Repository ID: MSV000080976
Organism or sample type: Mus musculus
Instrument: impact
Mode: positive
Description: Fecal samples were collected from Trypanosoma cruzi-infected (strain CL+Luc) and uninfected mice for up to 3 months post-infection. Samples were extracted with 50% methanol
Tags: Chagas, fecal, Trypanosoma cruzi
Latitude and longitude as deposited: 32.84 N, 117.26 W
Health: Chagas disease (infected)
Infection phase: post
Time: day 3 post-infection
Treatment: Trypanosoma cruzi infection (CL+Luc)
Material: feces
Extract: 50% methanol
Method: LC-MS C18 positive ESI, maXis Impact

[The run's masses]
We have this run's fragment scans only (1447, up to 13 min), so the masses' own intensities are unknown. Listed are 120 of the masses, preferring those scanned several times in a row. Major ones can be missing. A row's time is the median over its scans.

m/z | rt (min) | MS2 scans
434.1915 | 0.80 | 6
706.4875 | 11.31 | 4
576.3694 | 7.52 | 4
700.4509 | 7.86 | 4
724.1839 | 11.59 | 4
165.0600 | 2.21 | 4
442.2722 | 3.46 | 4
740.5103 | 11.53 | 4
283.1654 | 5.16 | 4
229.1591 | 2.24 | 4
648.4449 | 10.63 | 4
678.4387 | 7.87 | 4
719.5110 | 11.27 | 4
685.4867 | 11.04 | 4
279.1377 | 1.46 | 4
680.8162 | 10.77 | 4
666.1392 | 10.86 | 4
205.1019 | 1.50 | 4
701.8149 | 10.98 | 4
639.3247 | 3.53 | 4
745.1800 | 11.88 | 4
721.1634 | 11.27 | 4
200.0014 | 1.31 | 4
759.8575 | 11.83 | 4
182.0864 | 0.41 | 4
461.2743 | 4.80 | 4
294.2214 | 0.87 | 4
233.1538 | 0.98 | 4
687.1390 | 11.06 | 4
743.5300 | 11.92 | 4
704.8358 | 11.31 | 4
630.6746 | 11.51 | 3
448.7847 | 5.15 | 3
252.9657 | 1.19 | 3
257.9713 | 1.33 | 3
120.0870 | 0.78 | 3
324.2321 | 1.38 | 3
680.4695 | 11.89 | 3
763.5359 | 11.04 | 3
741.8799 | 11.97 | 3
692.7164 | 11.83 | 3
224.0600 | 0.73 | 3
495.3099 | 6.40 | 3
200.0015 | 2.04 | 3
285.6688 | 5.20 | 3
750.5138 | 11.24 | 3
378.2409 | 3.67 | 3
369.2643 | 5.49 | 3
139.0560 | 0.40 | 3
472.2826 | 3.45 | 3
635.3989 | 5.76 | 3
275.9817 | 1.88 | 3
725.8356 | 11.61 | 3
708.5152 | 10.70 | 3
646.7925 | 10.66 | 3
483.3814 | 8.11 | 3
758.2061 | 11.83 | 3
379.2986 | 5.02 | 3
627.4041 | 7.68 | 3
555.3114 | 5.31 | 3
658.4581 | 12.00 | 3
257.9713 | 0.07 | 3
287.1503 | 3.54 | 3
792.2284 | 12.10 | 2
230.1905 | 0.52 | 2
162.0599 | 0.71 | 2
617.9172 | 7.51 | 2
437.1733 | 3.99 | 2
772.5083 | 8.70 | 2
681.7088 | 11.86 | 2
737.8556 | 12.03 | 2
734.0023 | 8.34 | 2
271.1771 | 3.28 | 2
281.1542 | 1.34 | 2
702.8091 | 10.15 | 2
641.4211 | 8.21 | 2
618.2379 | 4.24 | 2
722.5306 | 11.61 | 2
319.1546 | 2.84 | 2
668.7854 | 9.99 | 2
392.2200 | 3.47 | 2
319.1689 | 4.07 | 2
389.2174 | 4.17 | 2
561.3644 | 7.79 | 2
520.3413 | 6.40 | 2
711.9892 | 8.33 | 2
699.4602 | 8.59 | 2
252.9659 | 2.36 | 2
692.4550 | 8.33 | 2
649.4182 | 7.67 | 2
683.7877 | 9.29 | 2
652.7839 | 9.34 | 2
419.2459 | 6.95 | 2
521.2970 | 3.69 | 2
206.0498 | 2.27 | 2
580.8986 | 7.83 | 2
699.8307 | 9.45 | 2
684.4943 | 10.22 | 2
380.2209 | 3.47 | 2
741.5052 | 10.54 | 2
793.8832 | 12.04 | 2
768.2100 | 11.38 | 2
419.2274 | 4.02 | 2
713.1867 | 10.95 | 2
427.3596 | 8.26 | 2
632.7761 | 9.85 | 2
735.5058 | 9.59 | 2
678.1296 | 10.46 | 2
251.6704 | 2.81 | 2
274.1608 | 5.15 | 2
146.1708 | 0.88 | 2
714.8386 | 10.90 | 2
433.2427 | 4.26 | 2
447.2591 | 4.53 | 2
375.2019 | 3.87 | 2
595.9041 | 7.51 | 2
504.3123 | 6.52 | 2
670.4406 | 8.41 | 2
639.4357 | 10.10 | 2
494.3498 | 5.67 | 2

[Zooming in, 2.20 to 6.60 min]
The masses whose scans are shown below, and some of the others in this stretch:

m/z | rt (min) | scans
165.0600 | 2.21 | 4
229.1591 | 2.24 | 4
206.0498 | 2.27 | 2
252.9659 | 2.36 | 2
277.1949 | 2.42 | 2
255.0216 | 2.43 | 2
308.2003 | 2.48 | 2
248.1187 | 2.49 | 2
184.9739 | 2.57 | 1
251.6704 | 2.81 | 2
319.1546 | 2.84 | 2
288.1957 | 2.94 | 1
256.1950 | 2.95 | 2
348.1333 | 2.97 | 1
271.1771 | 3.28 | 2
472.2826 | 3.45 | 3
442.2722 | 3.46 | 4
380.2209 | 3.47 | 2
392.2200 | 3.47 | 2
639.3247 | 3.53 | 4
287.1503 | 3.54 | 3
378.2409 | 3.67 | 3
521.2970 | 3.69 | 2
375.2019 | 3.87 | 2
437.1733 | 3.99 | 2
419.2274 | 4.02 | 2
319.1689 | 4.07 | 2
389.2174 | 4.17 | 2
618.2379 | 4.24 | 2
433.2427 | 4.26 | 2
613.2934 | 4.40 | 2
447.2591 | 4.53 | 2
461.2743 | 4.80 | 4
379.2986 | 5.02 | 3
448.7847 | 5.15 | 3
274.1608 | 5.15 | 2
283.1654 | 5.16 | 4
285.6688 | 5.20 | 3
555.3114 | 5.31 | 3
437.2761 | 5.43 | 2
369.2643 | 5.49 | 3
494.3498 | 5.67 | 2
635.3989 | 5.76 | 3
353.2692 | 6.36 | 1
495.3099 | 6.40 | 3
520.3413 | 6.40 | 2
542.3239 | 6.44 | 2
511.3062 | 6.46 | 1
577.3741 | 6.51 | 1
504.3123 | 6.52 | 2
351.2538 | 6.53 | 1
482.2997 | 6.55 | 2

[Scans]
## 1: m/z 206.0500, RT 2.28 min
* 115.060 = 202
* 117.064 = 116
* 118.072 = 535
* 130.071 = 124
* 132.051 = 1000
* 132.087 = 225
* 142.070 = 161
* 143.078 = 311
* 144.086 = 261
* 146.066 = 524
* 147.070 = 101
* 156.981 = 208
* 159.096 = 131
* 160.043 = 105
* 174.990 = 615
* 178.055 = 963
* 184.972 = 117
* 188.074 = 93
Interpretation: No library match. No formula scored well. Neutral losses: CO to 178.055, C2H2O3 to 132.051.

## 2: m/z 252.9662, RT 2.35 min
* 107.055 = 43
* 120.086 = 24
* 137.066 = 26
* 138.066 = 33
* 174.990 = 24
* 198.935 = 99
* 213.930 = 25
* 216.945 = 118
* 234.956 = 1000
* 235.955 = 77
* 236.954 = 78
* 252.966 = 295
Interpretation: Reads as inorganic or metal-containing ion.

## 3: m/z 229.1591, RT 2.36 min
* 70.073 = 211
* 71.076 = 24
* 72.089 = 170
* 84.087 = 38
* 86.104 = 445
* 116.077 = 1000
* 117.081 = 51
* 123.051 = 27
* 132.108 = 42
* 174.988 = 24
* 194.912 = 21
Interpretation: Ion formula probably C16H21O+. Possibly formed in the source. Some main peaks are unassigned, so the spectrum may be mixed.

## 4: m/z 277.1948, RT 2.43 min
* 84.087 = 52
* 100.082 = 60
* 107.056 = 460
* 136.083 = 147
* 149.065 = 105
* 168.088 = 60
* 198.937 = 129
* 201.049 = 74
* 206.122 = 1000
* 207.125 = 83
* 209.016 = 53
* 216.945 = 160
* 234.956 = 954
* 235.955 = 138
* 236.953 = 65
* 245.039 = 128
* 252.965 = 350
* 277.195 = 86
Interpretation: Ion formula probably C16H25N2O2+. A better scan would help confirm this. Some main peaks are unassigned, so the spectrum may be mixed.

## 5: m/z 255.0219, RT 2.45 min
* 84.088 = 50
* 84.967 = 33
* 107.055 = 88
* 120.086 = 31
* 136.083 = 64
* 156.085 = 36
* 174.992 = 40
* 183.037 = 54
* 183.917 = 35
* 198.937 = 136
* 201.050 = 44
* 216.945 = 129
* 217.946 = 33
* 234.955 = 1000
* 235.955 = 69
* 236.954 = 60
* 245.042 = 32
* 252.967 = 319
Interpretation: Reads as inorganic or metal-containing ion.

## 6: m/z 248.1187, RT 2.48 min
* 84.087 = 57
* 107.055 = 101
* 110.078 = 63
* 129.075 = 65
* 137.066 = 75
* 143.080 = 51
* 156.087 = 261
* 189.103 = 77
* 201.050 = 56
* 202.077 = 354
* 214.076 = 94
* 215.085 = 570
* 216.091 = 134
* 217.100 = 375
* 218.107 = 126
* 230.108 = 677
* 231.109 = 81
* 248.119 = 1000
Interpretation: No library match. No formula scored well. Neutral losses: H2O to 230.108, CH2O to 218.107, C2H6O to 202.077.

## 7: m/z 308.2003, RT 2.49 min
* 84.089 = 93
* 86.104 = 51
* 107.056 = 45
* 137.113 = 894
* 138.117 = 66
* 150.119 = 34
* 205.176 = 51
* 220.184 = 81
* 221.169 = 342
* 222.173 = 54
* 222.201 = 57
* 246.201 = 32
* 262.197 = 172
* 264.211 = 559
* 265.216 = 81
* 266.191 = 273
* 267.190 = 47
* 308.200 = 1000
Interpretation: Ion formula probably C16H26N3O3+. A better scan would help confirm this.

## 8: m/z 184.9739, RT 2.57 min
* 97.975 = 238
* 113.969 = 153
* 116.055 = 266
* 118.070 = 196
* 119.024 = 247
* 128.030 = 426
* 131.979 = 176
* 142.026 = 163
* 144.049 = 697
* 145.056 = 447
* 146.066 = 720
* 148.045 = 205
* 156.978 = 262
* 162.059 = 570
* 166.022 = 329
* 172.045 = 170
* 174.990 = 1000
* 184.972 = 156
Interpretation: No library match. No formula scored well. Neutral losses: CO to 156.978.

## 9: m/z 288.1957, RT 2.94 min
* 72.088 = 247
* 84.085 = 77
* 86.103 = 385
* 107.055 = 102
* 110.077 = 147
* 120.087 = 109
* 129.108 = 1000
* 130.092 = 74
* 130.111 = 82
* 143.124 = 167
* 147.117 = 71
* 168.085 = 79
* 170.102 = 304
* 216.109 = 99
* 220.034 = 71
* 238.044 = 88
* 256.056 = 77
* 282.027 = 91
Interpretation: Likely formula C13H25N3O4 ([M+H]+, ion C13H26N3O4+). Some main peaks are unassigned, so the spectrum may be mixed.

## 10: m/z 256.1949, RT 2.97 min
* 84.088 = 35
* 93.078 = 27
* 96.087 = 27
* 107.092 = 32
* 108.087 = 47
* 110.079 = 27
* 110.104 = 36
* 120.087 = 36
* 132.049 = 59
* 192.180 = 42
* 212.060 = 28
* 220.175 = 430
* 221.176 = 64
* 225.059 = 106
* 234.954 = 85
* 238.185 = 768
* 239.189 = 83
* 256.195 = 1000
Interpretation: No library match. No formula scored well. Neutral losses: H2O to 238.185, 2 H2O to 220.175.

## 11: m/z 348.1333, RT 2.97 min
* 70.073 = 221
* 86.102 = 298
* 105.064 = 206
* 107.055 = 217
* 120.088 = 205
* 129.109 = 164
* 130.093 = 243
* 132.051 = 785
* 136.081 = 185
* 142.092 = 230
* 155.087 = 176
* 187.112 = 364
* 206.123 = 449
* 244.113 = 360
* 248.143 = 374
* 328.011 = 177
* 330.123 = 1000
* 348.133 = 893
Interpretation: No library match. No formula scored well. Neutral losses: H2O to 330.123. Low-mass fragments fit 155.087 C12H11+.

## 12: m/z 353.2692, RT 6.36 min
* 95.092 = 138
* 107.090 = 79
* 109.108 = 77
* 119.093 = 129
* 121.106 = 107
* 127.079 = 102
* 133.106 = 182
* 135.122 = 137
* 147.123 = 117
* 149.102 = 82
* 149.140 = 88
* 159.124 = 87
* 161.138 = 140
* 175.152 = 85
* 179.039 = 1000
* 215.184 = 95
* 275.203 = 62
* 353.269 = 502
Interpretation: Ion formula probably C21H37O4+. A better scan would help confirm this. Some main peaks are unassigned, so the spectrum may be mixed.

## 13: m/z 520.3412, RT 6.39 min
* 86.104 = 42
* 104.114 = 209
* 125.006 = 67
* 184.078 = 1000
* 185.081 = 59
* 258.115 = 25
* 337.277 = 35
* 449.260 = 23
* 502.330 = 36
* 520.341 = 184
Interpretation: Likely formula C26H50NO7P ([M+H]+, ion C26H51NO7P+). Likely class: Glycerophospholipids.
Annotated peaks:
- 520.341 C26H51NO7P+ (precursor)
- 184.078 C12H10NO+

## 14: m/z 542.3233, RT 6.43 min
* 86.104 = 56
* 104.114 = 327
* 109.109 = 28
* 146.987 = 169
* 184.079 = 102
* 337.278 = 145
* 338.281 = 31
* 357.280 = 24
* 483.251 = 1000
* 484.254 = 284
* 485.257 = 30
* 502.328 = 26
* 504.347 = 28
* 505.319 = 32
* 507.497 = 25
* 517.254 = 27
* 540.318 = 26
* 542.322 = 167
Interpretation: Elutes with scan 13, and together they fit one molecule, C26H50NO7P, as [M+H]+ there and [M+Na]+ here. That would make the ion C26H50NNaO7P+.
Annotated peaks:
- 542.322 C26H50NNaO7P+ (precursor)
- 483.251 C23H41NaO7P+

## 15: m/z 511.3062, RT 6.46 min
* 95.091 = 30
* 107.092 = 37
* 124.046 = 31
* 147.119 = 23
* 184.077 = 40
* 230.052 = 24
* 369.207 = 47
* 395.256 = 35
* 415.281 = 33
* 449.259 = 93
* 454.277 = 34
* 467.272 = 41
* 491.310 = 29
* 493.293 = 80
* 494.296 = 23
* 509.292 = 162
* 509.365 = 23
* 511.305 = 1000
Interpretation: Ion formula probably C29H44NaO6+. A better scan would help confirm this.

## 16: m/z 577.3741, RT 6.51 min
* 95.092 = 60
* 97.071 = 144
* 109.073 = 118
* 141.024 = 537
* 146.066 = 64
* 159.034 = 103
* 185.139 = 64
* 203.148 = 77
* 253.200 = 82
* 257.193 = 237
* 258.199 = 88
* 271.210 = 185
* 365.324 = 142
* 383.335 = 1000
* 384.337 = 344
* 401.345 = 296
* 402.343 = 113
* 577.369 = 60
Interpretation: Likely formula C33H52O8 ([M+H]+, ion C33H53O8+).
Annotated peaks:
- 401.345 C27H45O2+
- 383.335 C27H43O+
- 365.324 C27H41+
- 271.210 C19H27O+
- 257.193 C18H25O+

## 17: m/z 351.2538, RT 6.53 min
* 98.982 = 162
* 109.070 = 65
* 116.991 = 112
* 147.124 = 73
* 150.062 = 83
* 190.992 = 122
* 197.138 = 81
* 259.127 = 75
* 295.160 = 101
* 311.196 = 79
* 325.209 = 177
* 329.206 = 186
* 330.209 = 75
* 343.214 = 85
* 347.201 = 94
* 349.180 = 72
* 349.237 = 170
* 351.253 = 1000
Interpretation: Ion formula probably C19H36NaO4+. Another ion of the same compound would help confirm this.

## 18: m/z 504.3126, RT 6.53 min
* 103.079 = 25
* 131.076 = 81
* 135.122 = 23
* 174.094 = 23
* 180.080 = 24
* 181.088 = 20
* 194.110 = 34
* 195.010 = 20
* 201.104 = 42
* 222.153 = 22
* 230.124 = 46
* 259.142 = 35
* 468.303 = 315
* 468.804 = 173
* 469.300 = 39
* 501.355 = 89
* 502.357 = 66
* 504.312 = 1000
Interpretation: Ion formula probably C25H47NO7P+. Possibly formed in the source.

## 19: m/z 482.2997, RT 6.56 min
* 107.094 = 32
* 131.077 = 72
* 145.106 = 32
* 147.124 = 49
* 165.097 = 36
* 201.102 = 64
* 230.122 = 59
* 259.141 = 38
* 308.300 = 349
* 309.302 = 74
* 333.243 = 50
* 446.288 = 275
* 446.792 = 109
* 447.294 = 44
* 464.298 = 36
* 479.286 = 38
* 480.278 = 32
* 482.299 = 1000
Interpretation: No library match. No formula scored well. Low-mass fragments fit 147.124 C5H15N4O+.

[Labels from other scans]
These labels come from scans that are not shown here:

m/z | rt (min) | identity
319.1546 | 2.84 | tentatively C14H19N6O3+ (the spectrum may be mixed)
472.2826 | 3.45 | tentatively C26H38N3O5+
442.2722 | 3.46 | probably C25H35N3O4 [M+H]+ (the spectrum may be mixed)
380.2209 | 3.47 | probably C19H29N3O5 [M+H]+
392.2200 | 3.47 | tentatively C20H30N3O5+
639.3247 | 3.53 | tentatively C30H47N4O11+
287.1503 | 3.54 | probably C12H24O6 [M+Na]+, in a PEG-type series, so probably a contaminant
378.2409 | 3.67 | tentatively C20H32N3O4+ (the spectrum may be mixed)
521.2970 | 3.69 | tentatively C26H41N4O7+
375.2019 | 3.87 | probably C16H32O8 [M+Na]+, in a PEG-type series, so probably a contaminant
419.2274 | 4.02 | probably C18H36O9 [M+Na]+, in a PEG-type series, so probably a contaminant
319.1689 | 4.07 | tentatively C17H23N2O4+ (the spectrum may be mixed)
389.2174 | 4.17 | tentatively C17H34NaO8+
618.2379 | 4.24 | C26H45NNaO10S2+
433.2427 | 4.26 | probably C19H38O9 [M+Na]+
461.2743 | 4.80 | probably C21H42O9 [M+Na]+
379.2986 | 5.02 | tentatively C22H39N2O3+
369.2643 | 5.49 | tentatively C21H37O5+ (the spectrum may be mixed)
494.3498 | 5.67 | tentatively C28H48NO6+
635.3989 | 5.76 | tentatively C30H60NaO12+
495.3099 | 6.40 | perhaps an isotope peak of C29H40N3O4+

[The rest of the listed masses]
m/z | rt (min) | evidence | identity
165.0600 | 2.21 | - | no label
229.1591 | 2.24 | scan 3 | tentatively C16H21O+ (the spectrum may be mixed)
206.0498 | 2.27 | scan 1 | no label
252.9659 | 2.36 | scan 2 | probably an inorganic or metal-containing ion
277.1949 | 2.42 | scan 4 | tentatively C16H25N2O2+ (the spectrum may be mixed)
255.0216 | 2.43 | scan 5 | probably an inorganic or metal-containing ion
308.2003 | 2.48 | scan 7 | tentatively C16H26N3O3+
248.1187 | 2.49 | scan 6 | no label
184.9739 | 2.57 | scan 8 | no label
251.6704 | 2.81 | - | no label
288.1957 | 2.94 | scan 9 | probably C13H25N3O4 [M+H]+ (the spectrum may be mixed)
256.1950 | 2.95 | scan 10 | no label
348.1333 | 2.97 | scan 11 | no label
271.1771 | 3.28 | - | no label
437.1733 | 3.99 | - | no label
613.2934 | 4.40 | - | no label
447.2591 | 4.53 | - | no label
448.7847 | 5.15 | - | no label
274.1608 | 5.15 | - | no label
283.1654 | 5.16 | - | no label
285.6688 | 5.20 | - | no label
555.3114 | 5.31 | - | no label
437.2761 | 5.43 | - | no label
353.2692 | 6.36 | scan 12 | tentatively C21H37O4+ (the spectrum may be mixed)
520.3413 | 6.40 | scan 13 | probably C26H50NO7P [M+H]+
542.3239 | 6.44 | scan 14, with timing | probably [M+Na]+ of the molecule that gives 520.3413 (C26H50NO7P)
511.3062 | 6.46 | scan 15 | tentatively C29H44NaO6+
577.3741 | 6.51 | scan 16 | probably C33H52O8 [M+H]+
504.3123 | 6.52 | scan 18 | tentatively C25H47NO7P+
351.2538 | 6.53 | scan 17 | tentatively C19H36NaO4+
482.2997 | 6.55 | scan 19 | no label

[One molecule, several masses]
- At 6.40 min, 2 masses probably come from one molecule, C26H50NO7P: 520.3413 [M+H]+ and 542.3239 [M+Na]+.